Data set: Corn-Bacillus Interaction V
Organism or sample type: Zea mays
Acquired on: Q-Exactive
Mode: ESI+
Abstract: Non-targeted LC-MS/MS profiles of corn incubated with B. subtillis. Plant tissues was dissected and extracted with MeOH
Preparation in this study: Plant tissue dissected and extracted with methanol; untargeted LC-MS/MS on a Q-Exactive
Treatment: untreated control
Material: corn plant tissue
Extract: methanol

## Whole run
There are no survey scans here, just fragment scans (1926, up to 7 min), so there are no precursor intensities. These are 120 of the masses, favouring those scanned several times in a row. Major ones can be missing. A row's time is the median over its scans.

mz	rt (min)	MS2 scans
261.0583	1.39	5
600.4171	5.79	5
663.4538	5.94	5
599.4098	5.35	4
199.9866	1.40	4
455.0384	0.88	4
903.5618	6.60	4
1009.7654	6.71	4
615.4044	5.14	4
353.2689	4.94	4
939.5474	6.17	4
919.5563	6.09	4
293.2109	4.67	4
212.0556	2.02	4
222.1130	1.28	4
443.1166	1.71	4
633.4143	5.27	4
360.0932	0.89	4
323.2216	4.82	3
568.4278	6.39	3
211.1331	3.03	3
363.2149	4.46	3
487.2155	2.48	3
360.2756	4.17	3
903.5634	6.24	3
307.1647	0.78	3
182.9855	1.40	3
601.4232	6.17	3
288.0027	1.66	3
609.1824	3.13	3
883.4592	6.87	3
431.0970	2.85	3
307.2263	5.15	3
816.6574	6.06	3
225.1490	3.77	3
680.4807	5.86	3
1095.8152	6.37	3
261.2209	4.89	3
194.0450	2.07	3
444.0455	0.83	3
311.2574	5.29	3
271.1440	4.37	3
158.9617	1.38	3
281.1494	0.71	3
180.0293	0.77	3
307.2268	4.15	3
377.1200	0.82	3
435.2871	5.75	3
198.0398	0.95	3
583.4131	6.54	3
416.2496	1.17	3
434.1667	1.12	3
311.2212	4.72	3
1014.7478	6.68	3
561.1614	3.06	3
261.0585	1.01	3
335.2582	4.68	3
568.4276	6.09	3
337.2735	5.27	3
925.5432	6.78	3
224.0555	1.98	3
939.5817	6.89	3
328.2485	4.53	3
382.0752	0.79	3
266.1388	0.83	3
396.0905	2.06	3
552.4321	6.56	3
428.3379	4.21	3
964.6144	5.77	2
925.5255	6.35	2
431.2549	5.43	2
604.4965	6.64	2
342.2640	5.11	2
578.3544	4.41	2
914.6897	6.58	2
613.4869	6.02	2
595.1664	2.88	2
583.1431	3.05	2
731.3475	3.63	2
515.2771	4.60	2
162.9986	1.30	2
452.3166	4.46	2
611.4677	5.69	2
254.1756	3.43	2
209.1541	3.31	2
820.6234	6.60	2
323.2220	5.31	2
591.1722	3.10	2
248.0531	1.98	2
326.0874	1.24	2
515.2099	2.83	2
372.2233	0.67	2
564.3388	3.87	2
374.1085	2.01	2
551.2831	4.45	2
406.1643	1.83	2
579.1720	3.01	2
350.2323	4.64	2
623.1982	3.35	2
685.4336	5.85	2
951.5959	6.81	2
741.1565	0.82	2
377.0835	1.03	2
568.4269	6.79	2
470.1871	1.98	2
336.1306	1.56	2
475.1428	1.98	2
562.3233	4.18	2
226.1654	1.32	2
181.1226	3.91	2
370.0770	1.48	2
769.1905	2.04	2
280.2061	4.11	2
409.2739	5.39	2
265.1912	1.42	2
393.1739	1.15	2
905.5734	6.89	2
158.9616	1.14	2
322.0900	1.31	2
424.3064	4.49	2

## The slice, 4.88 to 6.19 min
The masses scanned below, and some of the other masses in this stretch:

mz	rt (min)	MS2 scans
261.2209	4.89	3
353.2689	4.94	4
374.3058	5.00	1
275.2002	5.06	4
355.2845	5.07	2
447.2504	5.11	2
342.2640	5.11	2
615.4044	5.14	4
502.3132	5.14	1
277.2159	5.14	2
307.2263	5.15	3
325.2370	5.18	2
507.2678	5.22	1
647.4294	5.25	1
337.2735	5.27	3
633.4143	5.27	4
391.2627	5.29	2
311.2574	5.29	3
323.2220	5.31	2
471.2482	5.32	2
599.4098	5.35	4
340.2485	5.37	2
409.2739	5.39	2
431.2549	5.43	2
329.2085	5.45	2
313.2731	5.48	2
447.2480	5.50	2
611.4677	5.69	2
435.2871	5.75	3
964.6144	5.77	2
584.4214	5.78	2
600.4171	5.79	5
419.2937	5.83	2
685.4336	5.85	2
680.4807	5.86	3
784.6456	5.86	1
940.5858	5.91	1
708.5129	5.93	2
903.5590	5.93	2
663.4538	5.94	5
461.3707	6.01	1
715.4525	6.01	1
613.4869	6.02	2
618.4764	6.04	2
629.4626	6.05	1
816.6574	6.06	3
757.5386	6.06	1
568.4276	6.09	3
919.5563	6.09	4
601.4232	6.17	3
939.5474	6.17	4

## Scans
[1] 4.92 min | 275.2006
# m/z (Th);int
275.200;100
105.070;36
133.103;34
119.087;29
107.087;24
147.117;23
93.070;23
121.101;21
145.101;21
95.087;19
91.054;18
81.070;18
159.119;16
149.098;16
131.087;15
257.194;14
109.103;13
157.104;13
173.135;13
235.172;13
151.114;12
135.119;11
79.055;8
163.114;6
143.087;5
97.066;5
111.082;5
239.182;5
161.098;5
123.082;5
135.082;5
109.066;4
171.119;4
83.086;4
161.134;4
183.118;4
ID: Composition C18H27O2+; not identified further. This scan alone may not settle the call.

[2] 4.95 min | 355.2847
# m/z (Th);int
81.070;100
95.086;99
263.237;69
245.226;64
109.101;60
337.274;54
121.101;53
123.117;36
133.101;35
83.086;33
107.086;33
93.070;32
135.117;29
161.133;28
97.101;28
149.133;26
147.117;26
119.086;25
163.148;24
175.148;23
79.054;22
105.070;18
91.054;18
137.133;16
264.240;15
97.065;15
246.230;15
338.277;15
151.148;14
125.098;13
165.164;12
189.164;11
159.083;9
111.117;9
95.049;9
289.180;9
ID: C21H39O4+; most likely C21H38O4 as [M+H]+. No structure assigned. Estimated probability 0.95.
Peak assignments: 337.274: C21H37O3+; 263.237: C18H31O+; 245.226: C18H29+; 189.164: C14H21+; 175.148: C13H19+; 165.164: C12H21+; 163.148: C12H19+; 161.133: C12H17+; 151.148: C11H19+; 149.133: C11H17+; 147.117: C11H15+; 137.133: C10H17+; 135.117: C10H15+; 133.101: C10H13+; 123.117: C9H15+; 119.086: C9H11+; 111.117: C8H15+; 109.101: C8H13+; 107.086: C8H11+; 105.070: C8H9+; 97.101: C7H13+; 97.065: C6H9O+; 95.086: C7H11+; 95.049: C6H7O+; 93.070: C7H9+; 91.054: C7H7+; 83.086: C6H11+; 81.070: C6H9+; 79.054: C6H7+

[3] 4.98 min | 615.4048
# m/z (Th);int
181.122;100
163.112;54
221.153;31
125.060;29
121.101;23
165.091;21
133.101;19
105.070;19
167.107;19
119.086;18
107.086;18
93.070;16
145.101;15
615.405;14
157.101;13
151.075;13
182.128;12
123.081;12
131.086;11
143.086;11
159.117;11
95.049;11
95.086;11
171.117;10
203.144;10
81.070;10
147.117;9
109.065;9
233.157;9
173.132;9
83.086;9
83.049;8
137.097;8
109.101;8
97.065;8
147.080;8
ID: Tentative formulas, best first: C40H55O5+, score 0.73. If right, neutral C40H54O5, [M+H]+. Under C40H55O5+: fragment formulas: 221.153 C14H21O2+, 203.144 C14H19O+, 181.122 C11H17O2+, 173.132 C13H17+, 171.117 C13H15+, 167.107 C10H15O2+, 165.091 C10H13O2+, 163.112 C11H15O+, 159.117 C12H15+, 157.101 C12H13+, 151.075 C9H11O2+, 147.117 C11H15+, 147.080 C10H11O+, 145.101 C11H13+, 143.086 C11H11+, 137.097 C9H13O+, 133.101 C10H13+, 131.086 C10H11+, 125.060 C7H9O2+, 123.081 C8H11O+, 119.086 C9H11+, 109.101 C8H13+, 109.065 C7H9O+, 107.086 C8H11+, 105.070 C8H9+, 97.065 C6H9O+, 95.086 C7H11+, 95.049 C6H7O+, 93.070 C7H9+, 83.086 C6H11+, 83.049 C5H7O+, 81.070 C6H9+.

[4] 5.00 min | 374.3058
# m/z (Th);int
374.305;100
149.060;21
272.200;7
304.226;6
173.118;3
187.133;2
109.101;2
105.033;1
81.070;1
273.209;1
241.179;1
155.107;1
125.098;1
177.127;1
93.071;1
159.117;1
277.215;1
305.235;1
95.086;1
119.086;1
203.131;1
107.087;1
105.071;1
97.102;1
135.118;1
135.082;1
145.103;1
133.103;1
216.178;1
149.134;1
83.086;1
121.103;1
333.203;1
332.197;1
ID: Best ion formula, uncertain: C24H40NO2+. Estimated probability 0.63.
Peak assignments: 374.305: C24H40NO2+ (precursor); 304.226: C19H30NO2+; 277.215: C18H29O2+; 272.200: C18H26NO+; 177.127: C12H17O+; 159.117: C12H15+; 155.107: C9H15O2+; 149.060: C9H9O2+; 119.086: C9H11+; 109.101: C8H13+; 105.033: C7H5O+; 95.086: C7H11+; 93.071: C7H9+; 81.070: C6H9+

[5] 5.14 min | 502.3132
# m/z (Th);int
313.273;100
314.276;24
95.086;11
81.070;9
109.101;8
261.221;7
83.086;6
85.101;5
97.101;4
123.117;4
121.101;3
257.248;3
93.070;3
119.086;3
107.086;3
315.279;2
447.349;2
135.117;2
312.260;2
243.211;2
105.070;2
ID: Tentatively the lipid LPG 16:0 (C22H45O9P, [M+NH4]+). Estimated probability 0.52.
Peak assignments: 313.273: C19H37O3+; 261.221: C18H29O+; 109.101: C8H13+; 97.101: C7H13+; 95.086: C7H11+; 85.101: C6H13+; 83.086: C6H11+; 81.070: C6H9+

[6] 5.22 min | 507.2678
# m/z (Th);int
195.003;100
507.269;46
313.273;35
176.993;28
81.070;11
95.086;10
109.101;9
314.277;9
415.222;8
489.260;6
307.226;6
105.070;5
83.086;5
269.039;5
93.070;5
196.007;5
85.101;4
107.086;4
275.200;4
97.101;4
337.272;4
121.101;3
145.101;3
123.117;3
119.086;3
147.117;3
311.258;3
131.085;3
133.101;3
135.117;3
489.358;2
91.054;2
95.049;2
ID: Comes out with scan 5, and the two masses fit one molecule, C22H45O9P, as [M+NH4]+ there and [M+Na]+ here. Likely the lipid LPG 16:0 (C22H45O9P, [M+Na]+). Estimated probability 0.89.
Peak assignments: 507.269: C22H45NaO9P+ (precursor); 489.260: C22H43NaO8P+; 415.222: C19H37NaO6P+; 313.273: C19H37O3+; 195.003: C3H9NaO6P+; 176.993: C3H7NaO5P+; 109.101: C8H13+; 107.086: C8H11+; 105.070: C8H9+; 95.086: C7H11+; 93.070: C7H9+; 85.101: C6H13+; 83.086: C6H11+; 81.070: C6H9+

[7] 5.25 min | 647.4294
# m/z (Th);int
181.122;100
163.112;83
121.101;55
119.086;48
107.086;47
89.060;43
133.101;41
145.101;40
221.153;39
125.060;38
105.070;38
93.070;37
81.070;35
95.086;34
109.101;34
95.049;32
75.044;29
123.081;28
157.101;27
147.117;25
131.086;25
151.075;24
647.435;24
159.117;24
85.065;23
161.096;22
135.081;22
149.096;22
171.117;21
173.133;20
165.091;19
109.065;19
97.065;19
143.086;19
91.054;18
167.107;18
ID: Fragments with one fitting formula: 173.133 C13H17+, 171.117 C13H15+, 159.117 C12H15+, 157.101 C12H13+, 149.096 C10H13O+, 147.117 C11H15+, 145.101 C11H13+, 143.086 C11H11+, 135.081 C9H11O+, 133.101 C10H13+, 131.086 C10H11+, 125.060 C7H9O2+, 123.081 C8H11O+, 119.086 C9H11+, 109.101 C8H13+, 109.065 C7H9O+, 107.086 C8H11+, 105.070 C8H9+, 97.065 C6H9O+, 95.086 C7H11+, 95.049 C6H7O+, 93.070 C7H9+, 91.054 C7H7+, 89.060 C4H9O2+, 85.065 C5H9O+, 81.070 C6H9+, 75.044 C3H7O2+. Tentative formulas, best first: C41H59O6+, score 0.31. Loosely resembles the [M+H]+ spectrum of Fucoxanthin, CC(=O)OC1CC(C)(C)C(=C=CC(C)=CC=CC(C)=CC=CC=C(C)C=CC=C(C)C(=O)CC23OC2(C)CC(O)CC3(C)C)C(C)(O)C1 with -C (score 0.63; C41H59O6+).

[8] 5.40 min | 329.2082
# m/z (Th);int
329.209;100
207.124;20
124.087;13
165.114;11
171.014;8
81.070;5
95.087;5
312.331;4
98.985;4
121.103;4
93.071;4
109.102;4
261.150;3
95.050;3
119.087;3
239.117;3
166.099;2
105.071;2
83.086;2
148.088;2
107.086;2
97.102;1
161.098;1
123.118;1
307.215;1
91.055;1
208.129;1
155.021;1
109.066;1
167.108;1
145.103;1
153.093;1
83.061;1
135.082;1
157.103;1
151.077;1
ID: Composition C19H30NaO3+; not identified further. This ion alone may not settle the call.

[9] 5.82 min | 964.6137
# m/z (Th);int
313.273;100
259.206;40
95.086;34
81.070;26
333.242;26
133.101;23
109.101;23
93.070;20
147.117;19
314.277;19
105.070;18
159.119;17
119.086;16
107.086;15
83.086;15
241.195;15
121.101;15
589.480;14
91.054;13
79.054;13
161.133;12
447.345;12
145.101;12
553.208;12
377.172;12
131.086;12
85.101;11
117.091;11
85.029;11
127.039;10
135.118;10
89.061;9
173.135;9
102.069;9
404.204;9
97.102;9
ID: Fragments with one fitting formula: 161.133 C12H17+, 147.117 C11H15+, 145.101 C11H13+, 133.101 C10H13+, 131.086 C10H11+, 119.086 C9H11+, 117.091 C6H13O2+, 109.101 C8H13+, 107.086 C8H11+, 105.070 C8H9+, 95.086 C7H11+, 93.070 C7H9+, 91.054 C7H7+, 89.061 C4H9O2+, 85.101 C6H13+, 81.070 C6H9+, 79.054 C6H7+.

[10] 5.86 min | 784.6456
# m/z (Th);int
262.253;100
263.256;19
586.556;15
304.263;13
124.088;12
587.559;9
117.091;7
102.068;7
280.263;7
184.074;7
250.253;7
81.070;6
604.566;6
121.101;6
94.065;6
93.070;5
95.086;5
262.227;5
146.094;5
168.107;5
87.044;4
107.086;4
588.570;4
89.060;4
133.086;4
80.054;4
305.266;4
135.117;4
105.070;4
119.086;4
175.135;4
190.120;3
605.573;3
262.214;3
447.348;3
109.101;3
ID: Fragments with one fitting formula: 95.086 C7H11+, 94.065 C6H8N+, 93.070 C7H9+, 81.070 C6H9+.

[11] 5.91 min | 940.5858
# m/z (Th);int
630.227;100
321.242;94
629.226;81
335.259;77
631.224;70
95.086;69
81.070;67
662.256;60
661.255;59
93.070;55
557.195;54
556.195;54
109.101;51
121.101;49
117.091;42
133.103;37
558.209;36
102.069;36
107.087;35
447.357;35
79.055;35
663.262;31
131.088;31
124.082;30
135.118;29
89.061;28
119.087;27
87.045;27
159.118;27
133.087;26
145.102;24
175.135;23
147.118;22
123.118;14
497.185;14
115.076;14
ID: Fragments with one fitting formula: 117.091 C6H13O2+, 109.101 C8H13+, 95.086 C7H11+, 93.070 C7H9+, 87.045 C4H7O2+, 81.070 C6H9+, 79.055 C6H7+.

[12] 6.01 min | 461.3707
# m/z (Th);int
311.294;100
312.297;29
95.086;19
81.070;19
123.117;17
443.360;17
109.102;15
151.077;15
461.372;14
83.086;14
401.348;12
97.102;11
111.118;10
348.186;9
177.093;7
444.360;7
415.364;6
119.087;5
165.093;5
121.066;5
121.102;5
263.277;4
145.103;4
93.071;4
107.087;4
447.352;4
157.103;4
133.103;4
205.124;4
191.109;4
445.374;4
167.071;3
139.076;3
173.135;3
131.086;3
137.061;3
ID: Precursor loses H2O to 443.360, C2H4O2 to 401.348. Fragments with one fitting formula: 123.117 C9H15+, 97.102 C7H13+, 95.086 C7H11+, 81.070 C6H9+.

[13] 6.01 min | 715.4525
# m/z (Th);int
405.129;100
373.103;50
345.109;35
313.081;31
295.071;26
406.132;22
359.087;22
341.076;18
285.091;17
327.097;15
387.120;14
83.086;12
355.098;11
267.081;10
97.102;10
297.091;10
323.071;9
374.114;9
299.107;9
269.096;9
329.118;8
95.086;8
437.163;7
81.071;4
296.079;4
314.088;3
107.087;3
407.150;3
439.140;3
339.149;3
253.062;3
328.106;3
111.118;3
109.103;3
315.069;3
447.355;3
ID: Fragments with one fitting formula: 97.102 C7H13+, 95.086 C7H11+, 83.086 C6H11+. Tentative formulas, best first: C36H69NaO10P+, score 0.17.

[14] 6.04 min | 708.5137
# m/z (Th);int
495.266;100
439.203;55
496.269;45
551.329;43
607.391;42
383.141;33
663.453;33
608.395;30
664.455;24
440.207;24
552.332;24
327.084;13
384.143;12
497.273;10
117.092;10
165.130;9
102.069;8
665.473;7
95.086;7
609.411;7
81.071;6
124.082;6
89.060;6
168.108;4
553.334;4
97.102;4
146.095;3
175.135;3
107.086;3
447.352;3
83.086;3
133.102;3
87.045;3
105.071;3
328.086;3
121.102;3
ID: Fragments with one fitting formula: 95.086 C7H11+, 89.060 C4H9O2+, 81.071 C6H9+.

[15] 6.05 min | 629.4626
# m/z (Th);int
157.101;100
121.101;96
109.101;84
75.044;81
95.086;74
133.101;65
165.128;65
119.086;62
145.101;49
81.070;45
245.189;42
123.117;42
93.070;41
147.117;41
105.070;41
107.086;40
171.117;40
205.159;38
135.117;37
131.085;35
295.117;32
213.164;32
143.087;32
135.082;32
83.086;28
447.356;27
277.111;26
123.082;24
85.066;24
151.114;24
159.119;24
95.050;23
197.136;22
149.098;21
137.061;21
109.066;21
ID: Best ion formula, uncertain: C35H65O9+. Estimated probability 0.58.
Peak assignments: 295.117: C15H19O6+; 245.189: C17H25O+; 213.164: C16H21+; 205.159: C14H21O+; 171.117: C13H15+; 165.128: C11H17O+; 157.101: C12H13+; 147.117: C11H15+; 145.101: C11H13+; 135.117: C10H15+; 133.101: C10H13+; 131.085: C10H11+; 123.117: C9H15+; 119.086: C9H11+; 109.101: C8H13+; 107.086: C8H11+; 105.070: C8H9+; 95.086: C7H11+; 95.050: C6H7O+; 93.070: C7H9+; 85.066: C5H9O+; 83.086: C6H11+; 81.070: C6H9+; 75.044: C3H7O2+
Possible structures for C35H64O9 [M+H]+ (probability): CCCCCCCCCCCCC(O)C(O)CCC(O)C1CCC(CCCC(O)C(O)CCC(O)CC2=CC(C)OC2=O)O1, p=38%; gardnerinin, CCCCCCCCCCCCC(O)C(O)CCC(O)C1CCC(CC(O)CCCCCC(O)CC2=CC(C)(O)OC2=O)O1, p=5%; other, p=57%

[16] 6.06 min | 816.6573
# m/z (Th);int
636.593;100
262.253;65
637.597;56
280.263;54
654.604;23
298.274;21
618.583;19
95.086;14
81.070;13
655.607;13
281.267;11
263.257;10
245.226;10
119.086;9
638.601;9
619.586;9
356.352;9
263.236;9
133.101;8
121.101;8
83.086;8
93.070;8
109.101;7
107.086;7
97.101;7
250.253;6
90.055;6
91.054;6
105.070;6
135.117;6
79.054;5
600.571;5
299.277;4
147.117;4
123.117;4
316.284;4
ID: C46H90NO10+; most likely C46H89NO10 as [M+H]+. No structure assigned. Estimated probability 0.85.
Peak assignments: 654.604: C40H80NO5+; 636.593: C40H78NO4+; 618.583: C40H76NO3+; 356.352: C22H46NO2+; 298.274: C18H36NO2+; 280.263: C18H34NO+; 263.236: C18H31O+; 262.253: C18H32N+; 250.253: C17H32N+; 245.226: C18H29+; 147.117: C11H15+; 135.117: C10H15+; 133.101: C10H13+; 123.117: C9H15+; 119.086: C9H11+; 109.101: C8H13+; 107.086: C8H11+; 105.070: C8H9+; 97.101: C7H13+; 95.086: C7H11+; 93.070: C7H9+; 91.054: C7H7+; 90.055: C3H8NO2+; 83.086: C6H11+; 81.070: C6H9+; 79.054: C6H7+

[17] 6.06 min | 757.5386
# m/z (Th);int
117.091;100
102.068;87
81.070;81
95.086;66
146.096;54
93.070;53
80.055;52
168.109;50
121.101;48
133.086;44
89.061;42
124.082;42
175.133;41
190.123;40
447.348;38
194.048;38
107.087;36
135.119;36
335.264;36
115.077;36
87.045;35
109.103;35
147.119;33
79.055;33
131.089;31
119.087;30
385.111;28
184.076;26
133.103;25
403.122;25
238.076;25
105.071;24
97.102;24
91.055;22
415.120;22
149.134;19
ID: Fragments with one fitting formula: 146.096 C10H12N+, 133.086 C6H13O3+, 117.091 C6H13O2+, 95.086 C7H11+, 93.070 C7H9+, 91.055 C7H7+, 87.045 C4H7O2+, 81.070 C6H9+.

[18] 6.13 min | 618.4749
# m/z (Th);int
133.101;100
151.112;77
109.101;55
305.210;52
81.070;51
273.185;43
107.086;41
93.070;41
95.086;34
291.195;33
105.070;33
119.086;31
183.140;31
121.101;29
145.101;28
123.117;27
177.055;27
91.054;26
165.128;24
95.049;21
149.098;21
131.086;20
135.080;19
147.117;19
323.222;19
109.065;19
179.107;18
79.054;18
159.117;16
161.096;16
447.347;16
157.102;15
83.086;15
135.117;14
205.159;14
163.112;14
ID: Fragments with one fitting formula: 165.128 C11H17O+, 163.112 C11H15O+, 159.117 C12H15+, 157.102 C12H13+, 151.112 C10H15O+, 147.117 C11H15+, 145.101 C11H13+, 135.117 C10H15+, 133.101 C10H13+, 131.086 C10H11+, 123.117 C9H15+, 119.086 C9H11+, 109.101 C8H13+, 109.065 C7H9O+, 107.086 C8H11+, 105.070 C8H9+, 95.086 C7H11+, 93.070 C7H9+, 91.054 C7H7+, 83.086 C6H11+, 81.070 C6H9+, 79.054 C6H7+. Tentative formulas, best first: C37H64NO6+, score 0.46; C34H68NO6S+, score 0.12. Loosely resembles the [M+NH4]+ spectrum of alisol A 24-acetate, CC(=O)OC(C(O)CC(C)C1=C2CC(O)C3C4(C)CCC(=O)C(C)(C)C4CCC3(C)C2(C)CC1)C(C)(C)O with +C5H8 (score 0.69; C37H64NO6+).

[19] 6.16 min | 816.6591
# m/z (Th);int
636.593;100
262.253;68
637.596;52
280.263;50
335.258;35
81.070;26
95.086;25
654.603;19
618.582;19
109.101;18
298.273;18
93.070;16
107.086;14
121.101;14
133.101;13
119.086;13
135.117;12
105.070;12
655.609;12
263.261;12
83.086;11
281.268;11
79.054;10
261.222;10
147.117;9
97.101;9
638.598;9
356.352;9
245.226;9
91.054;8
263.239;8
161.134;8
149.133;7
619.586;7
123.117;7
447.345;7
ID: C46H90NO10+; most likely C46H89NO10 as [M+H]+. No structure assigned. Estimated probability 0.84.
Peak assignments: 654.603: C40H80NO5+; 636.593: C40H78NO4+; 618.582: C40H76NO3+; 447.345: C28H47O4+; 356.352: C22H46NO2+; 335.258: C21H35O3+; 298.273: C18H36NO2+; 280.263: C18H34NO+; 262.253: C18H32N+; 261.222: C18H29O+; 245.226: C18H29+; 149.133: C11H17+; 147.117: C11H15+; 135.117: C10H15+; 133.101: C10H13+; 123.117: C9H15+; 119.086: C9H11+; 109.101: C8H13+; 107.086: C8H11+; 105.070: C8H9+; 97.101: C7H13+; 95.086: C7H11+; 93.070: C7H9+; 91.054: C7H7+; 83.086: C6H11+; 81.070: C6H9+; 79.054: C6H7+

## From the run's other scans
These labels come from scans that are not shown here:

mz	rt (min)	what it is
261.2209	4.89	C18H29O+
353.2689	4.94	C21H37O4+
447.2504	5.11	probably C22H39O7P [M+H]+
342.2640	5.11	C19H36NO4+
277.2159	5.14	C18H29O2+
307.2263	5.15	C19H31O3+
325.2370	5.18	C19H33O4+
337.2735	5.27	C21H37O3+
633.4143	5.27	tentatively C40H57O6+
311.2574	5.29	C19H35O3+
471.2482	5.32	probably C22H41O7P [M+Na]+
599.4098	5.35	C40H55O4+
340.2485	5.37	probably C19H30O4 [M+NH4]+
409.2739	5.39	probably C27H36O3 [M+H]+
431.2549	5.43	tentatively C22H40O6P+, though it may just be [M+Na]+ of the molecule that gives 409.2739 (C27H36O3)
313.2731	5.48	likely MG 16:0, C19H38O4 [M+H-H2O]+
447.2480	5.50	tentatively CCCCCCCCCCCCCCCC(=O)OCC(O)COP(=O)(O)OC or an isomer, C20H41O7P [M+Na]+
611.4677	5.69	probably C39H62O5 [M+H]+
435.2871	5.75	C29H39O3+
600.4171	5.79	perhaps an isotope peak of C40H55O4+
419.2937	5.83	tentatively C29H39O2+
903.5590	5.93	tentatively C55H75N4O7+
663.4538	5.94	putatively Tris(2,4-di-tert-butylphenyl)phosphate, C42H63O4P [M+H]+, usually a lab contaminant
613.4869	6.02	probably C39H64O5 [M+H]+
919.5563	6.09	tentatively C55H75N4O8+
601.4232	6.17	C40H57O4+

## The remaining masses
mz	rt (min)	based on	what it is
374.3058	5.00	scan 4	tentatively C24H40NO2+
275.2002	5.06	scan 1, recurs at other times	probably C18H27O2+ (perhaps background, or a peak's tail)
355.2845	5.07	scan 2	probably C21H38O4 [M+H]+
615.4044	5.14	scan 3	unknown
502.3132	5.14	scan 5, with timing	probably [M+NH4]+ of the molecule that gives 507.2678 (likely LPG 16:0)
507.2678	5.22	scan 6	likely LPG 16:0, C22H45O9P [M+Na]+
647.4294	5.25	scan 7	unknown
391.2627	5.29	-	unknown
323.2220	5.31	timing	probably [M+H]+ of the molecule that gives 340.2485 (C19H30O4)
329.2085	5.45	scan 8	probably C19H30NaO3+
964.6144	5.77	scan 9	unknown
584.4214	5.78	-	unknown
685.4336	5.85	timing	probably [M+Na]+ of the molecule that gives 663.4538 (putatively Tris(2,4-di-tert-butylphenyl)phosphate), usually a lab contaminant
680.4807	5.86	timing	probably [M+NH4]+ of the molecule that gives 663.4538 (putatively Tris(2,4-di-tert-butylphenyl)phosphate), usually a lab contaminant
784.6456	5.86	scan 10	unknown
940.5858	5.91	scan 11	unknown
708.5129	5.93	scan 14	unknown
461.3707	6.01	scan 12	unknown
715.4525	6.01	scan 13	unknown
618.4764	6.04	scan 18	unknown
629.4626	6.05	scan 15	tentatively C35H65O9+
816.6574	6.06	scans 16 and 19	probably C46H89NO10 [M+H]+
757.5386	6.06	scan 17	unknown
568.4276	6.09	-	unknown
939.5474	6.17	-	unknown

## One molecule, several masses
- At 5.22 min, 2 masses probably come from one molecule, likely LPG 16:0 (C22H45O9P): 507.2678 [M+Na]+ and 502.3132 [M+NH4]+.
- At 5.37 min, 2 masses probably come from one molecule, C19H30O4: 340.2485 [M+NH4]+ and 323.2220 [M+H]+.
- At 5.94 min, 3 masses probably come from one molecule, putatively Tris(2,4-di-tert-butylphenyl)phosphate (C42H63O4P), usually a lab contaminant: 663.4538 [M+H]+, 685.4336 [M+Na]+ and 680.4807 [M+NH4]+.